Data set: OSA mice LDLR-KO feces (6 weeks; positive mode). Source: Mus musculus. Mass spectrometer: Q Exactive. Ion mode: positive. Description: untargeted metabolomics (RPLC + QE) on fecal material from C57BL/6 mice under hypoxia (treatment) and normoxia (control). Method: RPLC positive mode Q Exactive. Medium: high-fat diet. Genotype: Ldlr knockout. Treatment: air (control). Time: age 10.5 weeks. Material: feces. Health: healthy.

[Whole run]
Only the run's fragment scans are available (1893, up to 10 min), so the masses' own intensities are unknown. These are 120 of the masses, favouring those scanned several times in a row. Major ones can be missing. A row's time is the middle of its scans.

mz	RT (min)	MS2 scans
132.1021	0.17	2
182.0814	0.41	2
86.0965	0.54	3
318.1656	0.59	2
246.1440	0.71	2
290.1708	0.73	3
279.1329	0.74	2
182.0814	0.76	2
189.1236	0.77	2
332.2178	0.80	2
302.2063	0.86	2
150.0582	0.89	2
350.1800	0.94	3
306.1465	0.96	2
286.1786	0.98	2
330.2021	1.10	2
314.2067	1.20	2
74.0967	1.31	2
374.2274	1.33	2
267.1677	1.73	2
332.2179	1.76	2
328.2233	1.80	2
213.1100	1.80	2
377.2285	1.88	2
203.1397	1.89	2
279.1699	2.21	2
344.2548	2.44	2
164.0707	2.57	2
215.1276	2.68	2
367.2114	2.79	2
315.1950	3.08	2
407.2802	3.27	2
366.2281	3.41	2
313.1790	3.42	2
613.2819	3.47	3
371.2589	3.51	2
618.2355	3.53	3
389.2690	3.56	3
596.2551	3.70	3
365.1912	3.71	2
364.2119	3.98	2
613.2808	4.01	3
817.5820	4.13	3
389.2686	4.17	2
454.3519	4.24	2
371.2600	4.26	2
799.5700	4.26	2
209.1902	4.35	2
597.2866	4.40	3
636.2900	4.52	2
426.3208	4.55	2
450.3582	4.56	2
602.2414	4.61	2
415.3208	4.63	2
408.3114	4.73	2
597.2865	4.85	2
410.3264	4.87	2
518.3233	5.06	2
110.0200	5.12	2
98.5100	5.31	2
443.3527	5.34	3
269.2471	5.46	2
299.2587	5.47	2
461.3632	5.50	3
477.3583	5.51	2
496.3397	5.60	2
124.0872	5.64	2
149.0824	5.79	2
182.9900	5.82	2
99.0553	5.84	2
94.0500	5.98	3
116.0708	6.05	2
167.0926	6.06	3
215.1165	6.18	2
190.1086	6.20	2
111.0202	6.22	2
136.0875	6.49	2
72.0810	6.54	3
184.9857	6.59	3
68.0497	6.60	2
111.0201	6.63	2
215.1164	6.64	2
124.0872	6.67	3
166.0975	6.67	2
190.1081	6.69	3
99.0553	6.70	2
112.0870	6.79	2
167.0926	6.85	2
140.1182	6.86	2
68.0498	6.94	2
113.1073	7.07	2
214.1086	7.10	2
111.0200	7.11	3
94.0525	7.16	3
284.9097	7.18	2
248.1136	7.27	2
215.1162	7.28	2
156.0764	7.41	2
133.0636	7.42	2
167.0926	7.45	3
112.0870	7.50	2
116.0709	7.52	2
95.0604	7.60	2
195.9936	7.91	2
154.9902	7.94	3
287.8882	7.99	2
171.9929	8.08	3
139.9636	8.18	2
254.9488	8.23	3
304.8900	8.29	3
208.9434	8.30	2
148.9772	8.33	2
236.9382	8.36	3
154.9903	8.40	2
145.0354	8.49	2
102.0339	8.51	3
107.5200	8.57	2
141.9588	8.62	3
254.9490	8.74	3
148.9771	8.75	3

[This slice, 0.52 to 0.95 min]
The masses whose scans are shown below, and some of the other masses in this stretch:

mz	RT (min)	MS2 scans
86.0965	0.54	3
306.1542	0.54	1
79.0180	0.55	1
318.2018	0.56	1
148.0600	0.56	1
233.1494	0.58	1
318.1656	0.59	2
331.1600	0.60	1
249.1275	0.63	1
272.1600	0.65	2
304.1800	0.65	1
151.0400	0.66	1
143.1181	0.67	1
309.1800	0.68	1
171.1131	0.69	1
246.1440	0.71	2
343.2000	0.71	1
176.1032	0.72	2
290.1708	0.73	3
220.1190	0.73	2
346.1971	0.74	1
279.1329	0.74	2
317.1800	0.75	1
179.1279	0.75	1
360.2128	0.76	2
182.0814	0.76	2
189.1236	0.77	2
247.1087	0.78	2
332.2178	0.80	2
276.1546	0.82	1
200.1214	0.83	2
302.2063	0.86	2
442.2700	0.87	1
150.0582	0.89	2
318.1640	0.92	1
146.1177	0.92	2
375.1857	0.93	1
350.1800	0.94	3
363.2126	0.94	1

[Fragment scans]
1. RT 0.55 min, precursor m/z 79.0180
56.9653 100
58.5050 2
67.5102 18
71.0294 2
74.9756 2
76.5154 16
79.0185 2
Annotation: Ion formula C5H3O+; adduct and structure open. Possibly formed in the source. Much of the strong signal is not assigned to this ion.

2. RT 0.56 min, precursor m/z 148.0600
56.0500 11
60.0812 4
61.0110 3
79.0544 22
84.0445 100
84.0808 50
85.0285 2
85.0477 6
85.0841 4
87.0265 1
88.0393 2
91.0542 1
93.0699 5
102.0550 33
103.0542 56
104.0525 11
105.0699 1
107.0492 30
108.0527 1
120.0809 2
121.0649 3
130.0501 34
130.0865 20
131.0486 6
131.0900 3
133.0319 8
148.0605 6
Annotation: [M+H]+ of C5H9NO4: glutamic acid, NC(CCC(=O)O)C(=O)O.

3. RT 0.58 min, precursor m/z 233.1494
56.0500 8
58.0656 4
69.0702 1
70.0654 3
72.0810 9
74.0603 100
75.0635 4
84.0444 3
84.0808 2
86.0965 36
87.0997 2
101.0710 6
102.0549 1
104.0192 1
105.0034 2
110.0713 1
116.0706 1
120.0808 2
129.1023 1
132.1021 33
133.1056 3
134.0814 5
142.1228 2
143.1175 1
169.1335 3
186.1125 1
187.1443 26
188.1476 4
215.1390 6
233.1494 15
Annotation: Ion C10H21N2O4+, likely [M+H]+ of C10H20N2O4; structure open.
Peak assignments:
m/z 56.0500 C3H6N+
m/z 72.0810 C4H10N+
m/z 74.0603 C3H8NO+
m/z 86.0965 C5H12N+
m/z 101.0710 C4H9N2O+
m/z 132.1021 C6H14NO2+
m/z 134.0814 C5H12NO3+
m/z 187.1443 C9H19N2O2+
m/z 215.1390 C10H19N2O3+
m/z 233.1494 C10H21N2O4+ (precursor)

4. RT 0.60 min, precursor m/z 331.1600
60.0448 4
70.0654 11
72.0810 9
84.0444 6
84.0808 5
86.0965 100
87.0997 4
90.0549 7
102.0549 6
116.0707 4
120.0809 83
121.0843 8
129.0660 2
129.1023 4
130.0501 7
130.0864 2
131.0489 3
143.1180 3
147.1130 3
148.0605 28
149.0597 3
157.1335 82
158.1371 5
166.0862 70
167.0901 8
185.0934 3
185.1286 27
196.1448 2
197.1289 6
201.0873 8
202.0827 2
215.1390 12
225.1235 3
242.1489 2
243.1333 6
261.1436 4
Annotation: The ion at 166.0862 would be the monomer if this is a proton-bound dimer. Small ions: 130.0501 C5H8NO3+, 120.0809 C8H10N+, 102.0549 C4H8NO2+, 90.0549 C3H8NO2+, 86.0965 C5H12N+, 84.0808 C5H10N+, 84.0444 C4H6NO+, 72.0810 C4H10N+, 70.0654 C4H8N+. No confident formula. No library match.

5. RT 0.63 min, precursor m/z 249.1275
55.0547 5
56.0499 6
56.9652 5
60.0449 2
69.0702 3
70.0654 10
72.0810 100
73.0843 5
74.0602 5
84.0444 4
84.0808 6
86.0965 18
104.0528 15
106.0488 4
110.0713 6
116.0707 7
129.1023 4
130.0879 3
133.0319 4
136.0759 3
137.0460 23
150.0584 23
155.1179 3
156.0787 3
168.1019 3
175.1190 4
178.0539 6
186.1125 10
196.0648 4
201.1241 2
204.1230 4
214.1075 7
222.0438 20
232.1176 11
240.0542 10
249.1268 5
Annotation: Ion C10H21N2O3S+, likely [M+H]+ of C10H20N2O3S; structure open. Class: Carboxylic acids and derivatives.
Peak assignments:
m/z 55.0547 C4H7+
m/z 56.0499 C3H6N+
m/z 70.0654 C4H8N+
m/z 72.0810 C4H10N+
m/z 74.0602 C3H8NO+
m/z 84.0808 C5H10N+
m/z 86.0965 C5H12N+
m/z 104.0528 C4H10NS+
m/z 116.0707 C5H10NO2+
m/z 150.0584 C5H12NO2S+
m/z 178.0539 C6H12NO3S+
m/z 186.1125 C9H16NO3+
m/z 249.1268 C10H21N2O3S+ (precursor)

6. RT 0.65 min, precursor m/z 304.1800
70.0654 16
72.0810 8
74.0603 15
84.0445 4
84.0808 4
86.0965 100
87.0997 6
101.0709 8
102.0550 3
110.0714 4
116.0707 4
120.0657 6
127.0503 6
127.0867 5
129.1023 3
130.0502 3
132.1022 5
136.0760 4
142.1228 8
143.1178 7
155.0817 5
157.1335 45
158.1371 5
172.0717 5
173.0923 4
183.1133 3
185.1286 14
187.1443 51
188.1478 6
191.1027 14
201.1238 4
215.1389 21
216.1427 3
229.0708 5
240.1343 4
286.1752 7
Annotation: Small ions: 101.0709 C4H9N2O+, 86.0965 C5H12N+, 74.0603 C3H8NO+, 72.0810 C4H10N+, 70.0654 C4H8N+. No confident formula. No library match.

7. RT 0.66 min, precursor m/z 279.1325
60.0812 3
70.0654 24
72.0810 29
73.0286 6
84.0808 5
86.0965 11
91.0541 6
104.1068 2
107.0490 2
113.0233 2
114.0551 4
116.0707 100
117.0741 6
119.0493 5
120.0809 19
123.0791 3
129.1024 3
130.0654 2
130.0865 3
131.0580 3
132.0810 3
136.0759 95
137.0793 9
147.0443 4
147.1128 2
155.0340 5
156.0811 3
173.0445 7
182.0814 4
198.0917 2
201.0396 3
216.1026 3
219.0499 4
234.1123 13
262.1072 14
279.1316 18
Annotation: Neutral formula C14H18N2O4 ([M+H]+); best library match tyrosyl-proline, SMILES OC(=O)C1CCCN1C(=O)C(N)Cc1ccc(O)cc1. Isomers are not excluded.
Peak assignments:
m/z 70.0654 C4H8N+ pyrrolinium (proline/pyrrolidine immonium)
m/z 72.0810 C4H10N+
m/z 84.0808 C5H10N+
m/z 86.0965 C5H12N+
m/z 91.0541 C7H7+ benzyl/tropylium
m/z 114.0551 C5H8NO2+ (piece *N1CCCC1C(=O)O)
m/z 116.0707 C5H10NO2+ (piece *N1CCCC1C(=O)O)
m/z 119.0493 C8H7O+
m/z 120.0809 C8H10N+ phenylalanine immonium
m/z 130.0654 C9H8N+
m/z 132.0810 C9H10N+
m/z 136.0759 C8H10NO+ tyrosine immonium
m/z 147.0443 C9H7O2+
m/z 156.0811 C11H10N+
m/z 198.0917 C13H12NO+
m/z 216.1026 C13H14NO2+
m/z 234.1123 C13H16NO3+
m/z 262.1072 C14H16NO4+
m/z 279.1316 C14H19N2O4+ (precursor)

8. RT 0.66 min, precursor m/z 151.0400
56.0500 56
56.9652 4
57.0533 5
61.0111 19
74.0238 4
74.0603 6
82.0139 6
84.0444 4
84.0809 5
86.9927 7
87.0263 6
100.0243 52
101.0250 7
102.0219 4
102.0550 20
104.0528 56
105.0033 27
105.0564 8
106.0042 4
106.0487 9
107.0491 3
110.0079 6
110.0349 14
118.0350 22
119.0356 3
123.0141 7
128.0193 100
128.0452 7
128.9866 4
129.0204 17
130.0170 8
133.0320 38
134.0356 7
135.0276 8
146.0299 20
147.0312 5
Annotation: Ion formula probably C8H7O3+. This scan alone may not settle the call. Much of the strong signal is not assigned to this ion.

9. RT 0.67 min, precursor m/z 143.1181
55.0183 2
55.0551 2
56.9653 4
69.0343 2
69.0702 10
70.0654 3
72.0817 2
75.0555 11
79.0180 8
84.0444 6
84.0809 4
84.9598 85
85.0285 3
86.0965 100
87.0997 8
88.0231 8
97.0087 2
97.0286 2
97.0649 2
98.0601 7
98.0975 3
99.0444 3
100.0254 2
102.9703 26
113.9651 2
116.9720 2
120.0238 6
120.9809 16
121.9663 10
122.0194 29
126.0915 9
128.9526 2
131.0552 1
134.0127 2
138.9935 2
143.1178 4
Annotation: Ion formula probably C7H15N2O+. Much of the strong signal is not assigned to this ion.

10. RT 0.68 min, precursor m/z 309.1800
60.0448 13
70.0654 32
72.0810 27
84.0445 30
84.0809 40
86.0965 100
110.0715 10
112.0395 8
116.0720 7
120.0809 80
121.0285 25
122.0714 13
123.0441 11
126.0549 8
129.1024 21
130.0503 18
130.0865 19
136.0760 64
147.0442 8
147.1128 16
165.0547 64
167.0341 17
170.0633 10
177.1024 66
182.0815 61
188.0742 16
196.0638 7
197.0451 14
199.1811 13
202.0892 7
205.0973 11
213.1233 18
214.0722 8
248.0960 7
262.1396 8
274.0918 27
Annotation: Small ions: 130.0503 C5H8NO3+, 120.0809 C8H10N+, 112.0395 C5H6NO2+, 86.0965 C5H12N+, 84.0809 C5H10N+, 84.0445 C4H6NO+, 72.0810 C4H10N+, 70.0654 C4H8N+, 60.0448 C2H6NO+. Tentative formulas, best first: C16H25N2O4+ 0.31. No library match.

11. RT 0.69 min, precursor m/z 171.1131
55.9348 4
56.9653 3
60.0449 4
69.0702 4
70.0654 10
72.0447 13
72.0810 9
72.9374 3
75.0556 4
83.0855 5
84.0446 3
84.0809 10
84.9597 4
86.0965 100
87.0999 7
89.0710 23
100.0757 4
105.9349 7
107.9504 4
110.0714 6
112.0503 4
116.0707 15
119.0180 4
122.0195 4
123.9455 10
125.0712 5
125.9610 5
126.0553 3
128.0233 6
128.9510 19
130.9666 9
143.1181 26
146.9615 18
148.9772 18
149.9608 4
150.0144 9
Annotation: Ion formula C8H15N2O2+; adduct and structure open.
Chance of each structure:
Gly-Ile, CCC(C)C(NC(=O)CN)C(=O)O as [M+H-H2O]+ 0.12
3-(2-methylpropyl)piperazine-2,5-dione, CC(C)CC1NC(=O)CNC1=O as [M+H]+ 0.08
2-methyl-5-propan-2-yl-2,5-dihydropyrazine-3,6-diol, CC1N=C(O)C(C(C)C)N=C1O as [M+H]+ 0.04
CCC(C)C1NC(=O)CNC1=O as [M+H]+ 0.04
not listed 0.72
Peak assignments:
m/z 69.0702 C5H9+
m/z 70.0654 C4H8N+
m/z 72.0447 C3H6NO+
m/z 72.0810 C4H10N+
m/z 75.0556 C2H7N2O+
m/z 83.0855 C6H11+
m/z 84.0809 C5H10N+
m/z 86.0965 C5H12N+
m/z 89.0710 C3H9N2O+
m/z 116.0707 C5H10NO2+
m/z 125.0712 C6H9N2O+
m/z 143.1181 C7H15N2O+

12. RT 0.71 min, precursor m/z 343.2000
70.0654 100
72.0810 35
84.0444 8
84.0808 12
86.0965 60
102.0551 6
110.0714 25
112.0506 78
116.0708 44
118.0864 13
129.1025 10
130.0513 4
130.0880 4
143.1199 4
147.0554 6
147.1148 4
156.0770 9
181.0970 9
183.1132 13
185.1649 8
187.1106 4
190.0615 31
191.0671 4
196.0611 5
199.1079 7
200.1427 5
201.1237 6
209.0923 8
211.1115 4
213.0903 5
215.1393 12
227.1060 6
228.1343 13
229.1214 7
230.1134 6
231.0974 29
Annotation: Small ions: 118.0864 C5H12NO2+, 116.0708 C5H10NO2+, 102.0551 C4H8NO2+, 86.0965 C5H12N+, 84.0808 C5H10N+, 84.0444 C4H6NO+, 72.0810 C4H10N+, 70.0654 C4H8N+. No confident formula. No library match.

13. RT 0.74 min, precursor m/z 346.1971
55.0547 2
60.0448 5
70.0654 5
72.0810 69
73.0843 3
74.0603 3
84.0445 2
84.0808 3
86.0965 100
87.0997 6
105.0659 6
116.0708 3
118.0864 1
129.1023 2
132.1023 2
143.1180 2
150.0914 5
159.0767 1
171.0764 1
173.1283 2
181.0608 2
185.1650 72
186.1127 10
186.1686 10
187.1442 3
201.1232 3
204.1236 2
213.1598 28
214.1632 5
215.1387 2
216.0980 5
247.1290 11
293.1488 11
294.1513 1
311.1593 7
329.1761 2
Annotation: Ion C15H28N3O6+, likely [M+H]+ of C15H27N3O6; structure open. Class: Polypeptides.
Chance of each structure for C15H27N3O6 [M+H]+:
Val-Leu-Asp, CC(C)CC(NC(=O)C(N)C(C)C)C(=O)NC(CC(=O)O)C(=O)O 0.11
Val-Ile-Asp, CCC(C)C(NC(=O)C(N)C(C)C)C(=O)NC(CC(=O)O)C(=O)O 0.05
Leu-Val-Asp, CC(C)CC(N)C(=O)NC(C(=O)NC(CC(=O)O)C(=O)O)C(C)C 0.03
not listed 0.81
Peak assignments:
m/z 60.0448 C2H6NO+
m/z 70.0654 C4H8N+
m/z 72.0810 C4H10N+
m/z 86.0965 C5H12N+
m/z 105.0659 C3H9N2O2+
m/z 150.0914 C9H12NO+
m/z 185.1650 C10H21N2O+
m/z 186.1127 C9H16NO3+
m/z 213.1598 C11H21N2O2+
m/z 216.0980 C8H14N3O4+
m/z 247.1290 C10H19N2O5+
m/z 293.1488 C15H21N2O4+
m/z 311.1593 C15H23N2O5+

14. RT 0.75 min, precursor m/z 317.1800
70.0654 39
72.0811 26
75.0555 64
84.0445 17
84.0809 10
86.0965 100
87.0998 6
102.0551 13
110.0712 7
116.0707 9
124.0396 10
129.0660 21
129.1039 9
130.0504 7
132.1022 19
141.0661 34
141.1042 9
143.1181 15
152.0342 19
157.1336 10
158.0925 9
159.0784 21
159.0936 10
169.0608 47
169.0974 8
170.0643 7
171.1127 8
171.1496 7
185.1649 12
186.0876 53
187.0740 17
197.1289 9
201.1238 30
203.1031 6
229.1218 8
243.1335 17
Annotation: Ion C13H25N4O5+, likely [M+H]+ of C13H24N4O5; structure open. Class: Carboxylic acids and derivatives.
Peak assignments:
m/z 70.0654 C4H8N+
m/z 72.0811 C4H10N+
m/z 75.0555 C2H7N2O+
m/z 84.0445 C4H6NO+
m/z 84.0809 C5H10N+
m/z 86.0965 C5H12N+
m/z 102.0551 C4H8NO2+
m/z 110.0712 C5H8N3+
m/z 116.0707 C5H10NO2+
m/z 124.0396 C6H6NO2+
m/z 129.0660 C5H9N2O2+
m/z 130.0504 C5H8NO3+
m/z 132.1022 C6H14NO2+
m/z 141.0661 C6H9N2O2+
m/z 143.1181 C7H15N2O+
m/z 152.0342 C7H6NO3+
m/z 157.1336 C8H17N2O+
m/z 158.0925 C6H12N3O2+
m/z 159.0784 C9H9N3+•
m/z 169.0608 C7H9N2O3+
m/z 169.0974 C8H13N2O2+
m/z 171.1127 C8H15N2O2+
m/z 171.1496 C9H19N2O+
m/z 185.1649 C10H21N2O+
m/z 186.0876 C7H12N3O3+
m/z 187.0740 C10H9N3O+•
m/z 197.1289 C10H17N2O2+
m/z 201.1238 C9H17N2O3+
m/z 203.1031 C8H15N2O4+
m/z 243.1335 C11H19N2O4+

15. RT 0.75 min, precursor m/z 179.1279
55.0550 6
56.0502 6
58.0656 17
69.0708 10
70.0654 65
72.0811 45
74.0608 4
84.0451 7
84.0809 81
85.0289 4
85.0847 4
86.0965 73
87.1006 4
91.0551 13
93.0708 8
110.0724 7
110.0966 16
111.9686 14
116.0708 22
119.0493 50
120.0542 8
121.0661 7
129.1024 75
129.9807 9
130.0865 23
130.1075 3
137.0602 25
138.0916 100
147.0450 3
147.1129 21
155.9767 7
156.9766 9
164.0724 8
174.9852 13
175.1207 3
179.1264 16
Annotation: Small ions: 110.0966 C7H12N+, 86.0965 C5H12N+, 84.0809 C5H10N+, 72.0811 C4H10N+, 70.0654 C4H8N+, 58.0656 C3H8N+, 56.0502 C3H6N+. No confident formula. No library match.

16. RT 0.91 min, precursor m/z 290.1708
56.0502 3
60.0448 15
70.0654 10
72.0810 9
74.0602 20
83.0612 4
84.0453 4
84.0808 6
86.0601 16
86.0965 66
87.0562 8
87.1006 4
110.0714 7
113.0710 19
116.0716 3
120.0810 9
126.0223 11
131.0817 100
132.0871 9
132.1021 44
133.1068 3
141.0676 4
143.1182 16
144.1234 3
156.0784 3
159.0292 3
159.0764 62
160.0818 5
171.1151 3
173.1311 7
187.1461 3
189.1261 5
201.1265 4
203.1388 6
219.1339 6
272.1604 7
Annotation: Ion C12H24N3O5+, likely [M+H]+ of C12H23N3O5; structure open. Class: Carboxylic acids and derivatives.
Chance of each structure for C12H23N3O5 [M+H]+:
Gly-Thr-Leu, CC(C)CC(NC(=O)C(NC(=O)CN)C(C)O)C(=O)O 0.15
Gly-Thr-Ile, CCC(C)C(NC(=O)C(NC(=O)CN)C(C)O)C(=O)O 0.03
not listed 0.82
Peak assignments:
m/z 60.0448 C2H6NO+
m/z 70.0654 C4H8N+
m/z 72.0810 C4H10N+
m/z 74.0602 C3H8NO+
m/z 83.0612 C4H7N2+
m/z 84.0453 C4H6NO+
m/z 84.0808 C5H10N+
m/z 86.0601 C4H8NO+
m/z 86.0965 C5H12N+
m/z 87.0562 C3H7N2O+
m/z 110.0714 C5H8N3+
m/z 113.0710 C5H9N2O+
m/z 120.0810 C8H10N+
m/z 131.0817 C5H11N2O2+
m/z 132.1021 C6H14NO2+
m/z 143.1182 C7H15N2O+
m/z 159.0764 C6H11N2O3+
m/z 203.1388 C9H19N2O3+
m/z 219.1339 C9H19N2O4+
m/z 272.1604 C12H22N3O4+

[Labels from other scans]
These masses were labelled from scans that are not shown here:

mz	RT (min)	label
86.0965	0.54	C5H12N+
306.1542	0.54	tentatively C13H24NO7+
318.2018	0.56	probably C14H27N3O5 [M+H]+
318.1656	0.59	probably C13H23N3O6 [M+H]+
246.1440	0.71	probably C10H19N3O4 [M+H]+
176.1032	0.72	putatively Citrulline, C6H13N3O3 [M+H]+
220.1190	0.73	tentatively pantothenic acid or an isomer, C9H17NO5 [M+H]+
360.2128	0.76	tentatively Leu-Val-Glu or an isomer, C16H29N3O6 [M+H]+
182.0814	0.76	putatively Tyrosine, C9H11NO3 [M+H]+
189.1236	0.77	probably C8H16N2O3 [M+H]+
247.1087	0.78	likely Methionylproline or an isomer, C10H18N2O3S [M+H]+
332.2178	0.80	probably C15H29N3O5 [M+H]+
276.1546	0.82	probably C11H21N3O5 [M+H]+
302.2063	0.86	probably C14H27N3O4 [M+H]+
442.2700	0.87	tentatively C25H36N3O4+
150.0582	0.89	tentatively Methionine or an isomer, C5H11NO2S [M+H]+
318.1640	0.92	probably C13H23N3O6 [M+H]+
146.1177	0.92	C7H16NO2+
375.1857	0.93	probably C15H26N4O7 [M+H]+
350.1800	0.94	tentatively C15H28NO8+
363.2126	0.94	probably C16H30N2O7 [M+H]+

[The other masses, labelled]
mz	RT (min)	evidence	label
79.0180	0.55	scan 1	probably C5H3O+ (the spectrum may be mixed)
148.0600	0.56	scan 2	likely glutamic acid, C5H9NO4 [M+H]+
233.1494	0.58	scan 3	probably C10H20N2O4 [M+H]+
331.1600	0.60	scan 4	unknown
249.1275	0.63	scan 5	probably C10H20N2O3S [M+H]+
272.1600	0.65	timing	probably [M+H-H2O]+ of the molecule that gives 290.1708 (C12H23N3O5)
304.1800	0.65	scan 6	unknown
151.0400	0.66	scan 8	tentatively C8H7O3+ (the spectrum may be mixed)
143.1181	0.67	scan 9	tentatively C7H15N2O+ (the spectrum may be mixed)
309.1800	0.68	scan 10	unknown
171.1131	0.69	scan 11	C8H15N2O2+
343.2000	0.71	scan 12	unknown
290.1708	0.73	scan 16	probably C12H23N3O5 [M+H]+
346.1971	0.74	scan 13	probably C15H27N3O6 [M+H]+
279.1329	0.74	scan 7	putatively tyrosyl-proline, C14H18N2O4 [M+H]+
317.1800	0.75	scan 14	probably C13H24N4O5 [M+H]+
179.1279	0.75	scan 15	unknown
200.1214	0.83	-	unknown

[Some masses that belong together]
- At 0.73 min, 2 masses probably come from one molecule, C12H23N3O5: 290.1708 [M+H]+ and 272.1600 [M+H-H2O]+.